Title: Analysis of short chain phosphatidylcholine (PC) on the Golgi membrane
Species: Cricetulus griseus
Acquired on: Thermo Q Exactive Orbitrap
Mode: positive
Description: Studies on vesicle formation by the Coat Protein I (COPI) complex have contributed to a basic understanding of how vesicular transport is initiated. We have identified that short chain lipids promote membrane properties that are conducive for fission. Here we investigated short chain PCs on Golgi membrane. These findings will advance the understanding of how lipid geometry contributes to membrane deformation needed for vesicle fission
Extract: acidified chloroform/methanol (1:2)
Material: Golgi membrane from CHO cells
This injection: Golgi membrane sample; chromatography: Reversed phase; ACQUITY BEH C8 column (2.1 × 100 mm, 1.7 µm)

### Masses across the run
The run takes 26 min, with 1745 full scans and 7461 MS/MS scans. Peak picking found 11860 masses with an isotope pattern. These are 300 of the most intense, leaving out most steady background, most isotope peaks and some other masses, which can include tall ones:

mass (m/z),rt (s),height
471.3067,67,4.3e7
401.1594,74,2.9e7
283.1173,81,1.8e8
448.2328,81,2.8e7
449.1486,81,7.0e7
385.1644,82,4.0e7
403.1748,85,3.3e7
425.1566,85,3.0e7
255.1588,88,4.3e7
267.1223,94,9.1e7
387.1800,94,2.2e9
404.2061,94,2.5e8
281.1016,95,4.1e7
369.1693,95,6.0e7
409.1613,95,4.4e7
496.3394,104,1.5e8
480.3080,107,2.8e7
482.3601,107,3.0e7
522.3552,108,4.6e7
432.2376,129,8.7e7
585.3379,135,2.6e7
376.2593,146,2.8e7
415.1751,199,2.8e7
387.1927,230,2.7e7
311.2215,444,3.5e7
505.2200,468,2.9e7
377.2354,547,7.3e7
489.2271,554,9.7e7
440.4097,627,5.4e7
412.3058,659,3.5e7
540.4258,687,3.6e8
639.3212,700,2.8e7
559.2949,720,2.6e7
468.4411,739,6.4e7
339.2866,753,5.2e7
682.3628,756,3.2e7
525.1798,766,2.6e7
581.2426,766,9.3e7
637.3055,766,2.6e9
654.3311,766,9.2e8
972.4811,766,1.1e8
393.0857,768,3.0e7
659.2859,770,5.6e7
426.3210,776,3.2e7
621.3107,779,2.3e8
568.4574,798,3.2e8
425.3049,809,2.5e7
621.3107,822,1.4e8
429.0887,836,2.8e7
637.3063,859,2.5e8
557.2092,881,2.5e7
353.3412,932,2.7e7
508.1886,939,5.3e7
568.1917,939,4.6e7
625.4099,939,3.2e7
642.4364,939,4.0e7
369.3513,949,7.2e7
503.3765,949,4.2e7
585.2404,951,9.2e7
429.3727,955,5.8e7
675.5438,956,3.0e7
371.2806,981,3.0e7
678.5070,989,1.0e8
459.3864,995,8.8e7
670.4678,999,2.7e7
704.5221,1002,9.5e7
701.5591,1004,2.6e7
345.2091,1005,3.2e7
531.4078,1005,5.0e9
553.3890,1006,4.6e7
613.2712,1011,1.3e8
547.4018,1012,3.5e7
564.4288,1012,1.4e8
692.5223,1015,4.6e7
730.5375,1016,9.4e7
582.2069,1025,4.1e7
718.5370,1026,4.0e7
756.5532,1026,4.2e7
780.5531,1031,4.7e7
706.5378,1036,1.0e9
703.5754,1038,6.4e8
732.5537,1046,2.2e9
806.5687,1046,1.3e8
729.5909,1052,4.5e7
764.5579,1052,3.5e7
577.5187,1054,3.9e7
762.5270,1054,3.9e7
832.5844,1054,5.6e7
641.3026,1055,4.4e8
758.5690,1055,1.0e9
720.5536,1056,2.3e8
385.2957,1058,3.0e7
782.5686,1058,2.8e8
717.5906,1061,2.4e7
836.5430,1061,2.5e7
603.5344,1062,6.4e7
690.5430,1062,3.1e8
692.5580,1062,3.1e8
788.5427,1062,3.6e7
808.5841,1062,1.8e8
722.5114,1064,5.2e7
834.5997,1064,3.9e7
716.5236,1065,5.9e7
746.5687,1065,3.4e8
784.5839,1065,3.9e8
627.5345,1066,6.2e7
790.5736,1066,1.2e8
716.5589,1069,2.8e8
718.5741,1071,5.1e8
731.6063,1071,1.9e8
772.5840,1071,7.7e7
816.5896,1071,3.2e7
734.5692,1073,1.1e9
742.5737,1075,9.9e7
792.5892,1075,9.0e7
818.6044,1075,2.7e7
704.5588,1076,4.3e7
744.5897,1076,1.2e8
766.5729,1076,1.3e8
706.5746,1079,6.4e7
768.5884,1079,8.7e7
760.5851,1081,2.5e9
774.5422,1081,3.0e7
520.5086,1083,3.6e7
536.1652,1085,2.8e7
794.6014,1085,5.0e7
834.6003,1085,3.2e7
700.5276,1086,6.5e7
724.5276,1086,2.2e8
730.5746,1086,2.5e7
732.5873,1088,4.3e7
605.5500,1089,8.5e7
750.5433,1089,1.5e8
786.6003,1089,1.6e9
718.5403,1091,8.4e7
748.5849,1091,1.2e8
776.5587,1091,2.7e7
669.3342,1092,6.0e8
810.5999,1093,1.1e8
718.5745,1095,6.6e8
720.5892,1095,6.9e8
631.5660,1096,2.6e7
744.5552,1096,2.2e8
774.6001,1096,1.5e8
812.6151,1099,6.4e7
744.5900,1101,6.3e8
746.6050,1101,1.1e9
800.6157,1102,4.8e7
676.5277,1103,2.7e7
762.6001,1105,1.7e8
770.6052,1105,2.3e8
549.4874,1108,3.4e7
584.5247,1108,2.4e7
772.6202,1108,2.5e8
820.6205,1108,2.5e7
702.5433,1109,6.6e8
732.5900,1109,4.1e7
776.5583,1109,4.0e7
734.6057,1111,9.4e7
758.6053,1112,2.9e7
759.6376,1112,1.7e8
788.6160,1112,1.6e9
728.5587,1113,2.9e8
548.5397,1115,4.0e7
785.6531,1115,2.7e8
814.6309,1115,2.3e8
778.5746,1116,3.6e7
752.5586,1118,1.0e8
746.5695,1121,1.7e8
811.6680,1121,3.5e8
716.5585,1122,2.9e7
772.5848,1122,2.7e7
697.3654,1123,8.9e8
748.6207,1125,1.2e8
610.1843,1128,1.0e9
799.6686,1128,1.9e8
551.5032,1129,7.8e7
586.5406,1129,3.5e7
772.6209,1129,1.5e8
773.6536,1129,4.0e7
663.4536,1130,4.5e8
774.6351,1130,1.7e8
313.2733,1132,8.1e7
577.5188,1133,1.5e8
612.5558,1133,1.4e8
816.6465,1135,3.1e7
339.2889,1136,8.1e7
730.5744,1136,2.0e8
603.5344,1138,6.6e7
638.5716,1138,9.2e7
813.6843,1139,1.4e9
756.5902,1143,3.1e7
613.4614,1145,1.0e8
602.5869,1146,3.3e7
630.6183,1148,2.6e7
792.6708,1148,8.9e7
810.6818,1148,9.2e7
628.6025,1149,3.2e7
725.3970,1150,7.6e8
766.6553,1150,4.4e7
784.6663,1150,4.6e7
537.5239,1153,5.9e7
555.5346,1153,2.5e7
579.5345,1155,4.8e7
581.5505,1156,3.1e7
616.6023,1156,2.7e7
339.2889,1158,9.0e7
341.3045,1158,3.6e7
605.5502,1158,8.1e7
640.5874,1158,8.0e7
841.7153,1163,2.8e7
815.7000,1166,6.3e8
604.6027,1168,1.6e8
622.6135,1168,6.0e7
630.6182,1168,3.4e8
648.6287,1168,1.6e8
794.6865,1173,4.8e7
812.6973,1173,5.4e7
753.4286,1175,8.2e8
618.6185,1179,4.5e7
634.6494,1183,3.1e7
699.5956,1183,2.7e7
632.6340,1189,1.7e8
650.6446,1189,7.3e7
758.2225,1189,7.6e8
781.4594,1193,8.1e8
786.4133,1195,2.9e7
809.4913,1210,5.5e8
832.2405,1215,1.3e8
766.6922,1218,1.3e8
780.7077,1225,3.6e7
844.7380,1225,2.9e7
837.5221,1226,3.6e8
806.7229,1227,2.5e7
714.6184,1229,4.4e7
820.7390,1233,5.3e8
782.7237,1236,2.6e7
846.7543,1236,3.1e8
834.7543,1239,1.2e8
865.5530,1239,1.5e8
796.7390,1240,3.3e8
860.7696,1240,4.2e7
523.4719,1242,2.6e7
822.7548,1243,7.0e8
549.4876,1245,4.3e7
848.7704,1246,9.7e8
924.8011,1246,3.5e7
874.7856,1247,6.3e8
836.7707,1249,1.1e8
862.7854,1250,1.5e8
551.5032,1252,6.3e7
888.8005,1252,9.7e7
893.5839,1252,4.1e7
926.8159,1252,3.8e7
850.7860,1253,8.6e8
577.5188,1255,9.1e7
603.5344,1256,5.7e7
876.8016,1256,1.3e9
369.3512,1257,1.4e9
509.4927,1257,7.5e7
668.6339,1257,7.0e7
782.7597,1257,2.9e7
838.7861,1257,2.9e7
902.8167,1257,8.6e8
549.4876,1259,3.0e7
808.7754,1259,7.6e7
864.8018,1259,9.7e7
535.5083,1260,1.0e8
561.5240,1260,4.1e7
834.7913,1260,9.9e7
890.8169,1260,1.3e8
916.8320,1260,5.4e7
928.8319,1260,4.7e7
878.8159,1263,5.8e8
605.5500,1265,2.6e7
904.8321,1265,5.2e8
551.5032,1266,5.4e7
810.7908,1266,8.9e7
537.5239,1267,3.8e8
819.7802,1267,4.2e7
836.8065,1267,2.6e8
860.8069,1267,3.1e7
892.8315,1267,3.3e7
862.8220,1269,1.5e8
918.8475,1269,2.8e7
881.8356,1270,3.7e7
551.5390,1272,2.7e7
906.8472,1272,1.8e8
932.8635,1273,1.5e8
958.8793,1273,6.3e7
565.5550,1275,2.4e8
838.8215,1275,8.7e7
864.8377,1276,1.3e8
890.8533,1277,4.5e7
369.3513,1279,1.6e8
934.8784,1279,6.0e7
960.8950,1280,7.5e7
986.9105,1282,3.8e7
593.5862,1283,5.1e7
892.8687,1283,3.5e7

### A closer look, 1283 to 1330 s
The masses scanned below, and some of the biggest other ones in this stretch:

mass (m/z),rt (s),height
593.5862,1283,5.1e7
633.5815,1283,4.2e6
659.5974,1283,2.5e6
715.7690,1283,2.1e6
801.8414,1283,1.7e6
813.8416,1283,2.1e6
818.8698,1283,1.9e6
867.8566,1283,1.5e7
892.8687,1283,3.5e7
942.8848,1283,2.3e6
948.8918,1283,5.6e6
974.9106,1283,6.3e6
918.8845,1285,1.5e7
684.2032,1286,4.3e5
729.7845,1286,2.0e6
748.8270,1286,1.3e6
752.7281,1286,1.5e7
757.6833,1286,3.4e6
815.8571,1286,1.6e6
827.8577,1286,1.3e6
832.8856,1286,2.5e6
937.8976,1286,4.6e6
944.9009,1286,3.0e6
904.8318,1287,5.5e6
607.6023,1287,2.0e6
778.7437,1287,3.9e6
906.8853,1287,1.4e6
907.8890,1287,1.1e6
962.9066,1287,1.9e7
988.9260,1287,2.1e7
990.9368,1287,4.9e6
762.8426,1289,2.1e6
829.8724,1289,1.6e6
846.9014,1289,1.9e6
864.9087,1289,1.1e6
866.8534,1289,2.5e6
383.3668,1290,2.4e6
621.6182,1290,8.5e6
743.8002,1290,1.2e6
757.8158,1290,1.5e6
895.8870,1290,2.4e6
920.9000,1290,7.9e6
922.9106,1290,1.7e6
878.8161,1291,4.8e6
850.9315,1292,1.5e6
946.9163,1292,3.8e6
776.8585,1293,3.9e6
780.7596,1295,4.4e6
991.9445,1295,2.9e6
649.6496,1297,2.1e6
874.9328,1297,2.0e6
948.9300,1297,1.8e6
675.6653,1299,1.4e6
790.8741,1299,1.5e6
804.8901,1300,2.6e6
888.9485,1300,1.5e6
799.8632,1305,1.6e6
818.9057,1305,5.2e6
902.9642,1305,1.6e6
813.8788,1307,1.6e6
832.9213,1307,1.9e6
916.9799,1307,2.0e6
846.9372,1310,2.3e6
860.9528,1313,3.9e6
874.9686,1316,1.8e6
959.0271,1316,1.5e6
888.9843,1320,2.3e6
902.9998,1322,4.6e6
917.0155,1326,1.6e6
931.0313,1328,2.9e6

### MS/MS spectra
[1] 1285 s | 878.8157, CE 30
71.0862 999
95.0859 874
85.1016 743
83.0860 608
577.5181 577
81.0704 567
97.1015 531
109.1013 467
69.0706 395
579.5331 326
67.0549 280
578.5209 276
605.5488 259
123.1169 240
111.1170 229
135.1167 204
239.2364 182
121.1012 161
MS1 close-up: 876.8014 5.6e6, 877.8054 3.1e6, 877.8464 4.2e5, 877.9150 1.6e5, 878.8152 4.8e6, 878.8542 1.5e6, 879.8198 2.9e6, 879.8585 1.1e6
Lipid: TG 52:1 (C55H104O6, [M+NH4]+).
Fragment ions: m/z 577.5181 C37H69O4+; m/z 239.2364 C16H31O+; m/z 135.1167 C10H15+; m/z 121.1012 C9H13+; m/z 111.1170 C8H15+; m/z 109.1013 C8H13+; m/z 97.1015 C7H13+; m/z 95.0859 C7H11+; m/z 85.1016 C6H13+; m/z 83.0860 C6H11+; m/z 81.0704 C6H9+; m/z 71.0862 C5H11+; m/z 69.0706 C5H9+; m/z 67.0549 C5H7+

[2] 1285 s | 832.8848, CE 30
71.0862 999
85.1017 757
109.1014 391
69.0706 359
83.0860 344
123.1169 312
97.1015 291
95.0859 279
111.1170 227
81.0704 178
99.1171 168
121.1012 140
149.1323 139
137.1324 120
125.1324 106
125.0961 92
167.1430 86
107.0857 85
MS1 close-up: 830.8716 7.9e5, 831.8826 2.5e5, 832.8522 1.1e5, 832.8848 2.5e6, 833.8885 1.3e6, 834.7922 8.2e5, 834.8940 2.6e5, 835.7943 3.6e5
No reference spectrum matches. Formula: undetermined. Fragments with one fitting formula: 167.1430 C11H19O+, 149.1323 C11H17+, 137.1324 C10H17+, 125.1324 C9H17+, 125.0961 C8H13O+, 121.1012 C9H13+, 111.1170 C8H15+, 109.1014 C8H13+, 107.0857 C8H11+, 99.1171 C7H15+, 97.1015 C7H13+, 95.0859 C7H11+, 85.1017 C6H13+, 83.0860 C6H11+, 81.0704 C6H9+, 71.0862 C5H11+, 69.0706 C5H9+.

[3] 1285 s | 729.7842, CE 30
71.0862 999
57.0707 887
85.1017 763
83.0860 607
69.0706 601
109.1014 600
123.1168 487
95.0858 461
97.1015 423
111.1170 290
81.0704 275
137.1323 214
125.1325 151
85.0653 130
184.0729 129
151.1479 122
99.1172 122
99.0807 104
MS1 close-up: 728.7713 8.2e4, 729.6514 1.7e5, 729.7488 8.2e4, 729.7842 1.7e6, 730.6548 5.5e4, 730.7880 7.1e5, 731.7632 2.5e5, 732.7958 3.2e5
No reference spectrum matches. Formula: undetermined. Fragments with one fitting formula: 151.1479 C11H19+, 137.1323 C10H17+, 125.1325 C9H17+, 111.1170 C8H15+, 109.1014 C8H13+, 99.1172 C7H15+, 99.0807 C6H11O+, 97.1015 C7H13+, 95.0858 C7H11+, 85.1017 C6H13+, 85.0653 C5H9O+, 83.0860 C6H11+, 81.0704 C6H9+, 71.0862 C5H11+, 69.0706 C5H9+.

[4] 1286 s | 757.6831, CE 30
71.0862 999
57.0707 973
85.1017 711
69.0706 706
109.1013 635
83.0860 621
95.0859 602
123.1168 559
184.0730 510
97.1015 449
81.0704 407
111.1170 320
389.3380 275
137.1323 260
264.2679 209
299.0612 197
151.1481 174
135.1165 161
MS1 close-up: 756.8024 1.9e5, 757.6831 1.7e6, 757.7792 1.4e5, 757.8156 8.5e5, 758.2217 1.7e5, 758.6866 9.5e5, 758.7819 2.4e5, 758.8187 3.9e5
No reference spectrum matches. Formula: undetermined. Fragments with one fitting formula: 151.1481 C11H19+, 137.1323 C10H17+, 135.1165 C10H15+, 111.1170 C8H15+, 109.1013 C8H13+, 97.1015 C7H13+, 95.0859 C7H11+, 85.1017 C6H13+, 83.0860 C6H11+, 81.0704 C6H9+, 71.0862 C5H11+, 69.0706 C5H9+.

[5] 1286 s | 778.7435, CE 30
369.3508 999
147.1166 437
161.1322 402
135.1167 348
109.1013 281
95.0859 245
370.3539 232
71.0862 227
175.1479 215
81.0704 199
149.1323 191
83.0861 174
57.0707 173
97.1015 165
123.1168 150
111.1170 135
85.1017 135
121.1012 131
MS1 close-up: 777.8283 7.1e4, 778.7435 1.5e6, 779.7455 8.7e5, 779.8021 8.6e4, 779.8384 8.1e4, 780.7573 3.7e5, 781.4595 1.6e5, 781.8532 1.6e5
The ion is C53H96NO2+. Class: Steroids and steroid derivatives.
Fragment ions: m/z 175.1479 C13H19+; m/z 161.1322 C12H17+; m/z 149.1323 C11H17+; m/z 147.1166 C11H15+; m/z 135.1167 C10H15+; m/z 121.1012 C9H13+; m/z 111.1170 C8H15+; m/z 109.1013 C8H13+; m/z 97.1015 C7H13+; m/z 95.0859 C7H11+; m/z 85.1017 C6H13+; m/z 83.0861 C6H11+; m/z 81.0704 C6H9+; m/z 71.0862 C5H11+; m/z 57.0707 C4H9+

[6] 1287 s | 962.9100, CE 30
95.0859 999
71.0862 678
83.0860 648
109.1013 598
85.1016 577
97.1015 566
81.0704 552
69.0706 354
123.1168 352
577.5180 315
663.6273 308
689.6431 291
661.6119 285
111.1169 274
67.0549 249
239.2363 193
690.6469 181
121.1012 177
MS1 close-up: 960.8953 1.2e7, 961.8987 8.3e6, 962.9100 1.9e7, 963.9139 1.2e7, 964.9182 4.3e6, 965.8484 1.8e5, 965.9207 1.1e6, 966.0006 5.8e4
[M+NH4]+ of TG 58:1, C61H116O6 (rule-based lipid annotation).
Fragment ions: m/z 689.6431 C45H85O4+; m/z 663.6273 C43H83O4+; m/z 661.6119 C43H81O4+; m/z 577.5180 C37H69O4+; m/z 121.1012 C9H13+; m/z 111.1169 C8H15+; m/z 109.1013 C8H13+; m/z 97.1015 C7H13+; m/z 95.0859 C7H11+; m/z 85.1016 C6H13+; m/z 83.0860 C6H11+; m/z 81.0704 C6H9+; m/z 71.0862 C5H11+; m/z 69.0706 C5H9+; m/z 67.0549 C5H7+

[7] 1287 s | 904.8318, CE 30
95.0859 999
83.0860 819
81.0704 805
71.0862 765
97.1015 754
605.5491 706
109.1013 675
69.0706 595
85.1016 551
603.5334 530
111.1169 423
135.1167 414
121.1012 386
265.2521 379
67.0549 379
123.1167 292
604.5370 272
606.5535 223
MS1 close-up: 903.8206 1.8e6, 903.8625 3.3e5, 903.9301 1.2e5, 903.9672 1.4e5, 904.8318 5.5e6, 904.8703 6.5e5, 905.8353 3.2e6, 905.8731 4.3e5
triacylglycerol; TG 54:2; C57H106O6; [M+NH4]+.
Fragment ions: m/z 265.2521 C18H33O+; m/z 135.1167 C10H15+; m/z 121.1012 C9H13+; m/z 111.1169 C8H15+; m/z 109.1013 C8H13+; m/z 97.1015 C7H13+; m/z 95.0859 C7H11+; m/z 85.1016 C6H13+; m/z 83.0860 C6H11+; m/z 81.0704 C6H9+; m/z 71.0862 C5H11+; m/z 69.0706 C5H9+; m/z 67.0549 C5H7+

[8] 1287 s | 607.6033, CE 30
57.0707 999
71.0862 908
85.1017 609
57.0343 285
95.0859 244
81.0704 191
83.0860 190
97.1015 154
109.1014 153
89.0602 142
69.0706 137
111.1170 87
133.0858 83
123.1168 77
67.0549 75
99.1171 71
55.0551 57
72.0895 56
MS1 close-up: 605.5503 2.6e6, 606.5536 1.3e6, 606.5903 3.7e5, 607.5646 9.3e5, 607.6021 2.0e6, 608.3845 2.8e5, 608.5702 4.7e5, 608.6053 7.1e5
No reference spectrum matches. Formula: undetermined. Fragments with one fitting formula: 111.1170 C8H15+, 109.1014 C8H13+, 99.1171 C7H15+, 97.1015 C7H13+, 95.0859 C7H11+, 89.0602 C4H9O2+, 85.1017 C6H13+, 83.0860 C6H11+, 81.0704 C6H9+, 71.0862 C5H11+, 69.0706 C5H9+, 67.0549 C5H7+.

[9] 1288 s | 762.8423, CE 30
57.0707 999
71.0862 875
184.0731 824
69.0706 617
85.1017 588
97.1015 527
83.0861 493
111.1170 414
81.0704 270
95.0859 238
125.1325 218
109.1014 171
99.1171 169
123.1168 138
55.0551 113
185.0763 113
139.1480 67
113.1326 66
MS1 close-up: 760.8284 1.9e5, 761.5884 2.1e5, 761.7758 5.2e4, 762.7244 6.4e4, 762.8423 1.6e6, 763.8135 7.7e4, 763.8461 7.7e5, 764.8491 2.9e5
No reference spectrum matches. Formula: undetermined. Fragments with one fitting formula: 139.1480 C10H19+, 125.1325 C9H17+, 113.1326 C8H17+, 111.1170 C8H15+, 109.1014 C8H13+, 99.1171 C7H15+, 97.1015 C7H13+, 95.0859 C7H11+, 85.1017 C6H13+, 83.0861 C6H11+, 81.0704 C6H9+, 71.0862 C5H11+, 69.0706 C5H9+.

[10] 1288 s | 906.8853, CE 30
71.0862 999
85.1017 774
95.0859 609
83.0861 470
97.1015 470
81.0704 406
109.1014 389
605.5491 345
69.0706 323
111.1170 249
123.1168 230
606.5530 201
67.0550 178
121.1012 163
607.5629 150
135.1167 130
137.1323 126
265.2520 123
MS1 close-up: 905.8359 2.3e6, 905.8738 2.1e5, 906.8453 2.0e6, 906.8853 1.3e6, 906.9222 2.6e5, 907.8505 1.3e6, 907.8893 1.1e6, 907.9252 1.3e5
Ion formula probably C58H116NO5+. The spectrum may be mixed.
Fragment ions: m/z 137.1323 C10H17+; m/z 135.1167 C10H15+; m/z 121.1012 C9H13+; m/z 111.1170 C8H15+; m/z 109.1014 C8H13+; m/z 97.1015 C7H13+; m/z 95.0859 C7H11+; m/z 85.1017 C6H13+; m/z 83.0861 C6H11+; m/z 81.0704 C6H9+; m/z 71.0862 C5H11+; m/z 69.0706 C5H9+; m/z 67.0550 C5H7+

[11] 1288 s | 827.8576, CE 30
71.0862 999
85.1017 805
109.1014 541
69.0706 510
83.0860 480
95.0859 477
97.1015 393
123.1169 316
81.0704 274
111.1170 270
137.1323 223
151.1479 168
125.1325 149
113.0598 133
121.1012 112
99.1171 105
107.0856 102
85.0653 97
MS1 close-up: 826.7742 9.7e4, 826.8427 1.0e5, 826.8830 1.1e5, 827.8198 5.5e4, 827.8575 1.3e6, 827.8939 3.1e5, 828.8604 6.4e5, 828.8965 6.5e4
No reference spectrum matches. Formula: undetermined. Fragments with one fitting formula: 151.1479 C11H19+, 137.1323 C10H17+, 125.1325 C9H17+, 121.1012 C9H13+, 113.0598 C6H9O2+, 111.1170 C8H15+, 109.1014 C8H13+, 107.0856 C8H11+, 99.1171 C7H15+, 97.1015 C7H13+, 95.0859 C7H11+, 85.1017 C6H13+, 85.0653 C5H9O+, 83.0860 C6H11+, 81.0704 C6H9+, 71.0862 C5H11+, 69.0706 C5H9+.

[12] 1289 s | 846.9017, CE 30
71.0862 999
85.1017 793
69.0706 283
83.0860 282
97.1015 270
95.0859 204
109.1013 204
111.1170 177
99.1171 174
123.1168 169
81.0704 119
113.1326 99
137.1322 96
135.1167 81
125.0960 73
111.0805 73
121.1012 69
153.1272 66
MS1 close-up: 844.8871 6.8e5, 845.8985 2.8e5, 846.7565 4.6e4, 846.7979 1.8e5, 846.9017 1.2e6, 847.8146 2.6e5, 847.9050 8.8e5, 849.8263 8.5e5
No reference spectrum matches. Formula: undetermined. Fragments with one fitting formula: 137.1322 C10H17+, 135.1167 C10H15+, 125.0960 C8H13O+, 121.1012 C9H13+, 113.1326 C8H17+, 111.1170 C8H15+, 111.0805 C7H11O+, 109.1013 C8H13+, 99.1171 C7H15+, 97.1015 C7H13+, 95.0859 C7H11+, 85.1017 C6H13+, 83.0860 C6H11+, 81.0704 C6H9+, 71.0862 C5H11+, 69.0706 C5H9+.

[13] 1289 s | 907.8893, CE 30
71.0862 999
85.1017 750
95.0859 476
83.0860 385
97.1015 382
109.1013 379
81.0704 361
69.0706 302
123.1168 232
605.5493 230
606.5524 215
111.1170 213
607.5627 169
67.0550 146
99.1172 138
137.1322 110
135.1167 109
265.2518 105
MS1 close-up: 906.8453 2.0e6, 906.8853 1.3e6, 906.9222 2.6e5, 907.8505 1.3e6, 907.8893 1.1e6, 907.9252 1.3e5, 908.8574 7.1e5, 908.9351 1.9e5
Ion formula probably C58H116NO5+. The spectrum may be mixed.

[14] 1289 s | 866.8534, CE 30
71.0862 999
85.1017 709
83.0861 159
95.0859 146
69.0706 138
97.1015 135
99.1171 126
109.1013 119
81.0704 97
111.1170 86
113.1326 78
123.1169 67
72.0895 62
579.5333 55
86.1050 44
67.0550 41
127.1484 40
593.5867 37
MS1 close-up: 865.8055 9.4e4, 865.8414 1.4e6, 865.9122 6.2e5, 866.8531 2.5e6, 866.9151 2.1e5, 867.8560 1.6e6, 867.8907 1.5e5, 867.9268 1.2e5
Ion formula probably C55H112NO5+.
Fragment ions: m/z 113.1326 C8H17+; m/z 111.1170 C8H15+; m/z 109.1013 C8H13+; m/z 99.1171 C7H15+; m/z 97.1015 C7H13+; m/z 95.0859 C7H11+; m/z 85.1017 C6H13+; m/z 83.0861 C6H11+; m/z 81.0704 C6H9+; m/z 71.0862 C5H11+; m/z 69.0706 C5H9+; m/z 67.0550 C5H7+

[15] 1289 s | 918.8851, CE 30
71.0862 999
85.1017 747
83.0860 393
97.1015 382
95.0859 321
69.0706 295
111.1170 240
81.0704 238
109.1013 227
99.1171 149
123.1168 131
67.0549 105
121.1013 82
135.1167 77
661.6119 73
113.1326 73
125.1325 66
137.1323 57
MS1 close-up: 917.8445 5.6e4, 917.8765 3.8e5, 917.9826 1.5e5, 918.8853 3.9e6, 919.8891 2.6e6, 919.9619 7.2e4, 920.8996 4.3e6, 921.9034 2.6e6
Ion formula probably C59H116NO5+.
Fragment ions: m/z 661.6119 C43H81O4+; m/z 137.1323 C10H17+; m/z 135.1167 C10H15+; m/z 125.1325 C9H17+; m/z 121.1013 C9H13+; m/z 113.1326 C8H17+; m/z 111.1170 C8H15+; m/z 109.1013 C8H13+; m/z 99.1171 C7H15+; m/z 97.1015 C7H13+; m/z 95.0859 C7H11+; m/z 85.1017 C6H13+; m/z 83.0860 C6H11+; m/z 81.0704 C6H9+; m/z 71.0862 C5H11+; m/z 69.0706 C5H9+; m/z 67.0549 C5H7+

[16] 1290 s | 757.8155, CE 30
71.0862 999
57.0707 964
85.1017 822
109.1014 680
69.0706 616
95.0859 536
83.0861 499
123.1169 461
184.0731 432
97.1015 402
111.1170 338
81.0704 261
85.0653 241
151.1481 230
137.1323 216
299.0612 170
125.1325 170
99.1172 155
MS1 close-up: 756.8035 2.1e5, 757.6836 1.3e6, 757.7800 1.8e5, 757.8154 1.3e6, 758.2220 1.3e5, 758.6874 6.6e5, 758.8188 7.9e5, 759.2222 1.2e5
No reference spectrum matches. Formula: undetermined. Fragments with one fitting formula: 151.1481 C11H19+, 137.1323 C10H17+, 125.1325 C9H17+, 111.1170 C8H15+, 109.1014 C8H13+, 99.1172 C7H15+, 97.1015 C7H13+, 95.0859 C7H11+, 85.1017 C6H13+, 85.0653 C5H9O+, 83.0861 C6H11+, 81.0704 C6H9+, 71.0862 C5H11+, 69.0706 C5H9+. The spectrum may be mixed.

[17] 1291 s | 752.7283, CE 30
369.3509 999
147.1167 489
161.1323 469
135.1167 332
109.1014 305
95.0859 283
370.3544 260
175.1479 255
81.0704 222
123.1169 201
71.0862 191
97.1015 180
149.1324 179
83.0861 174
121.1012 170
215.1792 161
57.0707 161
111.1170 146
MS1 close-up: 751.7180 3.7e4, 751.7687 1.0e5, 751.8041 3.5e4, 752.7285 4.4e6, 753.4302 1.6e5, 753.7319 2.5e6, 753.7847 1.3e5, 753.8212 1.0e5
[M+NH4]+ of CE 24:1, C51H90O2 (rule-based lipid annotation).
Fragment ions: m/z 369.3509 C27H45+; m/z 215.1792 C16H23+; m/z 175.1479 C13H19+; m/z 161.1323 C12H17+; m/z 149.1324 C11H17+; m/z 147.1167 C11H15+; m/z 135.1167 C10H15+; m/z 121.1012 C9H13+; m/z 111.1170 C8H15+; m/z 109.1014 C8H13+; m/z 97.1015 C7H13+; m/z 95.0859 C7H11+; m/z 83.0861 C6H11+; m/z 81.0704 C6H9+; m/z 71.0862 C5H11+; m/z 57.0707 C4H9+

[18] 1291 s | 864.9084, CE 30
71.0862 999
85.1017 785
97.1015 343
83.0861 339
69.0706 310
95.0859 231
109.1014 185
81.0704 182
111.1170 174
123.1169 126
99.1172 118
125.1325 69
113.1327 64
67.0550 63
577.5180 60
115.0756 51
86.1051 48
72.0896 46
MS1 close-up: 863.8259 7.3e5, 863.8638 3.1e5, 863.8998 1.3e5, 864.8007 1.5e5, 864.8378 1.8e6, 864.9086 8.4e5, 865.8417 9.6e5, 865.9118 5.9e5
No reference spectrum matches. Formula: undetermined. Fragments with one fitting formula: 125.1325 C9H17+, 115.0756 C6H11O2+, 113.1327 C8H17+, 111.1170 C8H15+, 109.1014 C8H13+, 99.1172 C7H15+, 97.1015 C7H13+, 95.0859 C7H11+, 85.1017 C6H13+, 83.0861 C6H11+, 81.0704 C6H9+, 71.0862 C5H11+, 69.0706 C5H9+, 67.0550 C5H7+. The spectrum may be mixed.

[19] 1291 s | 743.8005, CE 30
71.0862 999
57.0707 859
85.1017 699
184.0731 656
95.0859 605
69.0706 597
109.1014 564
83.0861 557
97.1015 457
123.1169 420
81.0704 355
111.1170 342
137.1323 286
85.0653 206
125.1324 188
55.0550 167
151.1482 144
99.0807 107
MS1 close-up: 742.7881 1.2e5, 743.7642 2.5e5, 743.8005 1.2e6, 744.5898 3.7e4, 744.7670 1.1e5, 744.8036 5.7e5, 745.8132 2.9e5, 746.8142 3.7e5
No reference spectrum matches. Formula: undetermined. Fragments with one fitting formula: 151.1482 C11H19+, 137.1323 C10H17+, 125.1324 C9H17+, 111.1170 C8H15+, 109.1014 C8H13+, 99.0807 C6H11O+, 97.1015 C7H13+, 95.0859 C7H11+, 85.1017 C6H13+, 85.0653 C5H9O+, 83.0861 C6H11+, 81.0704 C6H9+, 71.0862 C5H11+, 69.0706 C5H9+.

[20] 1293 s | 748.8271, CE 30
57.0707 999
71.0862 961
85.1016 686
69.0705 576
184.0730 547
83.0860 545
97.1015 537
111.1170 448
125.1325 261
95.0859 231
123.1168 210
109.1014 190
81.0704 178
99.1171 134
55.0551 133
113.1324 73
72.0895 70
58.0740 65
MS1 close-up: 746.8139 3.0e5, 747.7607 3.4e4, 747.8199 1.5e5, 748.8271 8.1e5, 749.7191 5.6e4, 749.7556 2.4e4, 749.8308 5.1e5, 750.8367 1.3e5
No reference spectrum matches. Formula: undetermined. Fragments with one fitting formula: 125.1325 C9H17+, 113.1324 C8H17+, 111.1170 C8H15+, 109.1014 C8H13+, 99.1171 C7H15+, 97.1015 C7H13+, 95.0859 C7H11+, 85.1016 C6H13+, 83.0860 C6H11+, 81.0704 C6H9+, 71.0862 C5H11+, 69.0705 C5H9+.

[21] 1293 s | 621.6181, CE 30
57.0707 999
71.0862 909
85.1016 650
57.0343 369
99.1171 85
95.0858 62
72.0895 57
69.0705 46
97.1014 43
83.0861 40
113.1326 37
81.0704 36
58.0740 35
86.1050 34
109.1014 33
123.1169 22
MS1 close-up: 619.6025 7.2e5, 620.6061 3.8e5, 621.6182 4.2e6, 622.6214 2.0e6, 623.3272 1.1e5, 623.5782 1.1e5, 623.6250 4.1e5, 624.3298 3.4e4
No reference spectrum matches. Formula: undetermined. Fragments with one fitting formula: 99.1171 C7H15+, 95.0858 C7H11+, 85.1016 C6H13+, 71.0862 C5H11+.

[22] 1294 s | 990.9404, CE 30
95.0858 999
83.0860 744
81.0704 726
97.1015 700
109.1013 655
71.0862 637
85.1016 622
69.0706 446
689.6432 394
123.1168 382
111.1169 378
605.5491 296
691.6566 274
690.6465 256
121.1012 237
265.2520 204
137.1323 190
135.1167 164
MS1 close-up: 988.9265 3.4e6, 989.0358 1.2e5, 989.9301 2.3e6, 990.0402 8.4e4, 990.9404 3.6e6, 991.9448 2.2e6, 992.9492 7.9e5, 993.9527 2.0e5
Level 3: TG 60:1 | C63H120O6 | [M+NH4]+.
Fragment ions: m/z 689.6432 C45H85O4+; m/z 137.1323 C10H17+; m/z 135.1167 C10H15+; m/z 121.1012 C9H13+; m/z 111.1169 C8H15+; m/z 109.1013 C8H13+; m/z 97.1015 C7H13+; m/z 95.0858 C7H11+; m/z 85.1016 C6H13+; m/z 83.0860 C6H11+; m/z 81.0704 C6H9+; m/z 71.0862 C5H11+; m/z 69.0706 C5H9+

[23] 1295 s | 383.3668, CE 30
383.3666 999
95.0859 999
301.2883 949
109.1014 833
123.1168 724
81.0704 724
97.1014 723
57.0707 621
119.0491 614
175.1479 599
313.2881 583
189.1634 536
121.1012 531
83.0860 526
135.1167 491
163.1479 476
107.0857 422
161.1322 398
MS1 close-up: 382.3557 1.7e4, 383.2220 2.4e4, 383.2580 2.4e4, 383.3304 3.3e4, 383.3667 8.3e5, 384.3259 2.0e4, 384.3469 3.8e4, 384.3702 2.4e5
The ion is C28H47+.
Fragment ions: m/z 383.3666 C28H47+ precursor; m/z 189.1634 C14H21+; m/z 175.1479 C13H19+; m/z 163.1479 C12H19+; m/z 161.1322 C12H17+; m/z 135.1167 C10H15+; m/z 121.1012 C9H13+; m/z 109.1014 C8H13+; m/z 107.0857 C8H11+; m/z 97.1014 C7H13+; m/z 95.0859 C7H11+; m/z 83.0860 C6H11+; m/z 81.0704 C6H9+; m/z 57.0707 C4H9+

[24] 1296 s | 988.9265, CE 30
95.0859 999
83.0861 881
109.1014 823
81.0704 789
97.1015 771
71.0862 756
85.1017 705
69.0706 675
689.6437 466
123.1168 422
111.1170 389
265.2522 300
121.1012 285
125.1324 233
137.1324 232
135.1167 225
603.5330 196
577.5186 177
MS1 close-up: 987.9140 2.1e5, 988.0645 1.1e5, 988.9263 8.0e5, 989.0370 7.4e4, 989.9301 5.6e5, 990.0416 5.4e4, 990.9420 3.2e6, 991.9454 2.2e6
[M+NH4]+ of TG 60:2, C63H118O6 (rule-based lipid annotation).
Fragment ions: m/z 689.6437 C45H85O4+; m/z 577.5186 C37H69O4+; m/z 265.2522 C18H33O+; m/z 137.1324 C10H17+; m/z 135.1167 C10H15+; m/z 125.1324 C9H17+; m/z 121.1012 C9H13+; m/z 111.1170 C8H15+; m/z 109.1014 C8H13+; m/z 97.1015 C7H13+; m/z 95.0859 C7H11+; m/z 85.1017 C6H13+; m/z 83.0861 C6H11+; m/z 81.0704 C6H9+; m/z 71.0862 C5H11+; m/z 69.0706 C5H9+

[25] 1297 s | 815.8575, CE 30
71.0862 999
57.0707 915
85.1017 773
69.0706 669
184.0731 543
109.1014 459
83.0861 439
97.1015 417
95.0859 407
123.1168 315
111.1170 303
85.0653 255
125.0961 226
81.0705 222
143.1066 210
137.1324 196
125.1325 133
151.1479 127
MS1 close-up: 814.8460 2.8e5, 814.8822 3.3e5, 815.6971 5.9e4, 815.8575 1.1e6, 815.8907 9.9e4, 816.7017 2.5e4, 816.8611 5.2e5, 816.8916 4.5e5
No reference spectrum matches. Formula: undetermined. Fragments with one fitting formula: 151.1479 C11H19+, 143.1066 C8H15O2+, 137.1324 C10H17+, 125.1325 C9H17+, 125.0961 C8H13O+, 111.1170 C8H15+, 109.1014 C8H13+, 97.1015 C7H13+, 95.0859 C7H11+, 85.1017 C6H13+, 85.0653 C5H9O+, 83.0861 C6H11+, 81.0705 C6H9+, 71.0862 C5H11+, 69.0706 C5H9+.

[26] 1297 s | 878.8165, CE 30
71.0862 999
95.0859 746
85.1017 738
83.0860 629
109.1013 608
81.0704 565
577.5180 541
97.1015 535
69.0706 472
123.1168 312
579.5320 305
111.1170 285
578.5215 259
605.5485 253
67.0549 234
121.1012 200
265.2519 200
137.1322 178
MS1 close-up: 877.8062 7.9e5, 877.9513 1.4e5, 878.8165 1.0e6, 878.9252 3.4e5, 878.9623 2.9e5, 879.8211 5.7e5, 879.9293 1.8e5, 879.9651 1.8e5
triacylglycerol; TG 52:1; C55H104O6; [M+NH4]+.
Fragment ions: m/z 577.5180 C37H69O4+; m/z 137.1322 C10H17+; m/z 121.1012 C9H13+; m/z 111.1170 C8H15+; m/z 109.1013 C8H13+; m/z 97.1015 C7H13+; m/z 95.0859 C7H11+; m/z 85.1017 C6H13+; m/z 83.0860 C6H11+; m/z 81.0704 C6H9+; m/z 71.0862 C5H11+; m/z 69.0706 C5H9+; m/z 67.0549 C5H7+

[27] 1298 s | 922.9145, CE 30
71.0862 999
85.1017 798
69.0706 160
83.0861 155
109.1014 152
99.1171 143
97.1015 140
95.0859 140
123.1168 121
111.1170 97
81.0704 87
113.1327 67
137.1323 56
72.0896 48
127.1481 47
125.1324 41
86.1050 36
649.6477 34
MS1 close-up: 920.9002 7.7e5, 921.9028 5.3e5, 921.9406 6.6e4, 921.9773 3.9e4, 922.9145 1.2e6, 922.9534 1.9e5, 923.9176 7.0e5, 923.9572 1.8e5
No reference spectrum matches. Formula: undetermined. Fragments with one fitting formula: 137.1323 C10H17+, 113.1327 C8H17+, 111.1170 C8H15+, 109.1014 C8H13+, 99.1171 C7H15+, 97.1015 C7H13+, 95.0859 C7H11+, 85.1017 C6H13+, 83.0861 C6H11+, 81.0704 C6H9+, 71.0862 C5H11+, 69.0706 C5H9+.

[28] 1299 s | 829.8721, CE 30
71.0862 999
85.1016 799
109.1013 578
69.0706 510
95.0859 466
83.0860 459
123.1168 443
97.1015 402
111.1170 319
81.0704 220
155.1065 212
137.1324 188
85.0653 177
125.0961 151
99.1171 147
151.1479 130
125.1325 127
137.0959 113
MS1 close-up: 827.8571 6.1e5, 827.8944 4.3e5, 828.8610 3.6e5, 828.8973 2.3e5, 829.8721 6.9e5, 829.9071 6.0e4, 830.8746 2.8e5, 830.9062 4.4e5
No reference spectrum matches. Formula: undetermined. Fragments with one fitting formula: 151.1479 C11H19+, 137.1324 C10H17+, 125.1325 C9H17+, 125.0961 C8H13O+, 111.1170 C8H15+, 109.1013 C8H13+, 99.1171 C7H15+, 97.1015 C7H13+, 95.0859 C7H11+, 85.1016 C6H13+, 85.0653 C5H9O+, 83.0860 C6H11+, 81.0704 C6H9+, 71.0862 C5H11+, 69.0706 C5H9+.

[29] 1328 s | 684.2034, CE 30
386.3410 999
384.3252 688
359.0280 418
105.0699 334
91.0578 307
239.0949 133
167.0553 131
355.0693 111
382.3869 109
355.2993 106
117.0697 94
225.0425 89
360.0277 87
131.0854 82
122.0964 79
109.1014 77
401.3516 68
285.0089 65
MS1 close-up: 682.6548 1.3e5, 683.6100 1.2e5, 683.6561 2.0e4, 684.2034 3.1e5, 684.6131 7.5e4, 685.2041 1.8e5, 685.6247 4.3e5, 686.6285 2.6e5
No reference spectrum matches. Formula: undetermined. Fragments with one fitting formula: 131.0854 C10H11+, 122.0964 C8H12N+, 117.0697 C9H9+, 109.1014 C8H13+, 105.0699 C8H9+.

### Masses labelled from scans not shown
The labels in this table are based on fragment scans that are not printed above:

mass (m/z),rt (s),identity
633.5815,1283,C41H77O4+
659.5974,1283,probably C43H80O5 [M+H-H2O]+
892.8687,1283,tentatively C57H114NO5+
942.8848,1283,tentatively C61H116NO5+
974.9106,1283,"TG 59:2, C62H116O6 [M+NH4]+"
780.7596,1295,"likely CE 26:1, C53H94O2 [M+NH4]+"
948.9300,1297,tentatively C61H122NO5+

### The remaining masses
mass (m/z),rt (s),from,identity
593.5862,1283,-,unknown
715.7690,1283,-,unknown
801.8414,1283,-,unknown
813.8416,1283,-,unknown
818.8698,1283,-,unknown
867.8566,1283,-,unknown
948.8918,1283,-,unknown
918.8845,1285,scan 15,tentatively C59H116NO5+
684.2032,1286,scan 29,unknown
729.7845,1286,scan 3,unknown
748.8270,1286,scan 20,unknown
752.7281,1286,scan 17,"CE 24:1, C51H90O2 [M+NH4]+"
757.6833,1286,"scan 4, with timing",probably [M+Na]+ of the molecule that gives 752.7281 (CE 24:1)
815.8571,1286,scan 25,unknown
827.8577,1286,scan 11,unknown
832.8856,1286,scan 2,unknown
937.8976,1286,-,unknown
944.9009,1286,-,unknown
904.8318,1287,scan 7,"TG 54:2, C57H106O6 [M+NH4]+"
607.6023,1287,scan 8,unknown
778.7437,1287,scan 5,C53H96NO2+
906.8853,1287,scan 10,tentatively C58H116NO5+ (the spectrum may be mixed)
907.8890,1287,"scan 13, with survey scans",probably an isotope peak of 906.8853
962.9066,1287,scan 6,"TG 58:1, C61H116O6 [M+NH4]+"
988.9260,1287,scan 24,"TG 60:2, C63H118O6 [M+NH4]+"
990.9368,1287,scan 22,"TG 60:1, C63H120O6 [M+NH4]+"
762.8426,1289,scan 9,unknown
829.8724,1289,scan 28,unknown
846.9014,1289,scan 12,unknown
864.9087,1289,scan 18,unknown
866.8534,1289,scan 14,tentatively C55H112NO5+
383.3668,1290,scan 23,C28H47+
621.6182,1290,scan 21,unknown
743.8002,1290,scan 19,unknown
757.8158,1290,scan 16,unknown
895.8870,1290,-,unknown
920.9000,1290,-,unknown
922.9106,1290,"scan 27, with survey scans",probably an isotope peak of 920.9000
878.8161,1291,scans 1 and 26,"TG 52:1, C55H104O6 [M+NH4]+"
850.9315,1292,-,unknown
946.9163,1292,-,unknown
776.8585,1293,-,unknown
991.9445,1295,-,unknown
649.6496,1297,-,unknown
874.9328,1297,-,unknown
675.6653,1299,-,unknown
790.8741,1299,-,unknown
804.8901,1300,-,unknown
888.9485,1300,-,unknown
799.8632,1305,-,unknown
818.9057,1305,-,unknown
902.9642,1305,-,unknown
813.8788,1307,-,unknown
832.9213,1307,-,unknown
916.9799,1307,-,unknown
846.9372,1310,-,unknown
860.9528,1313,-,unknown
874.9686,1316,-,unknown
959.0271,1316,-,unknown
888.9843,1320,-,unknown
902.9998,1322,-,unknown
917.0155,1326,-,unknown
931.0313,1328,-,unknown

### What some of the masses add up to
- At 1286 s, 2 masses probably come from one molecule, CE 24:1 (C51H90O2): 752.7281 [M+NH4]+ and 757.6833 [M+Na]+.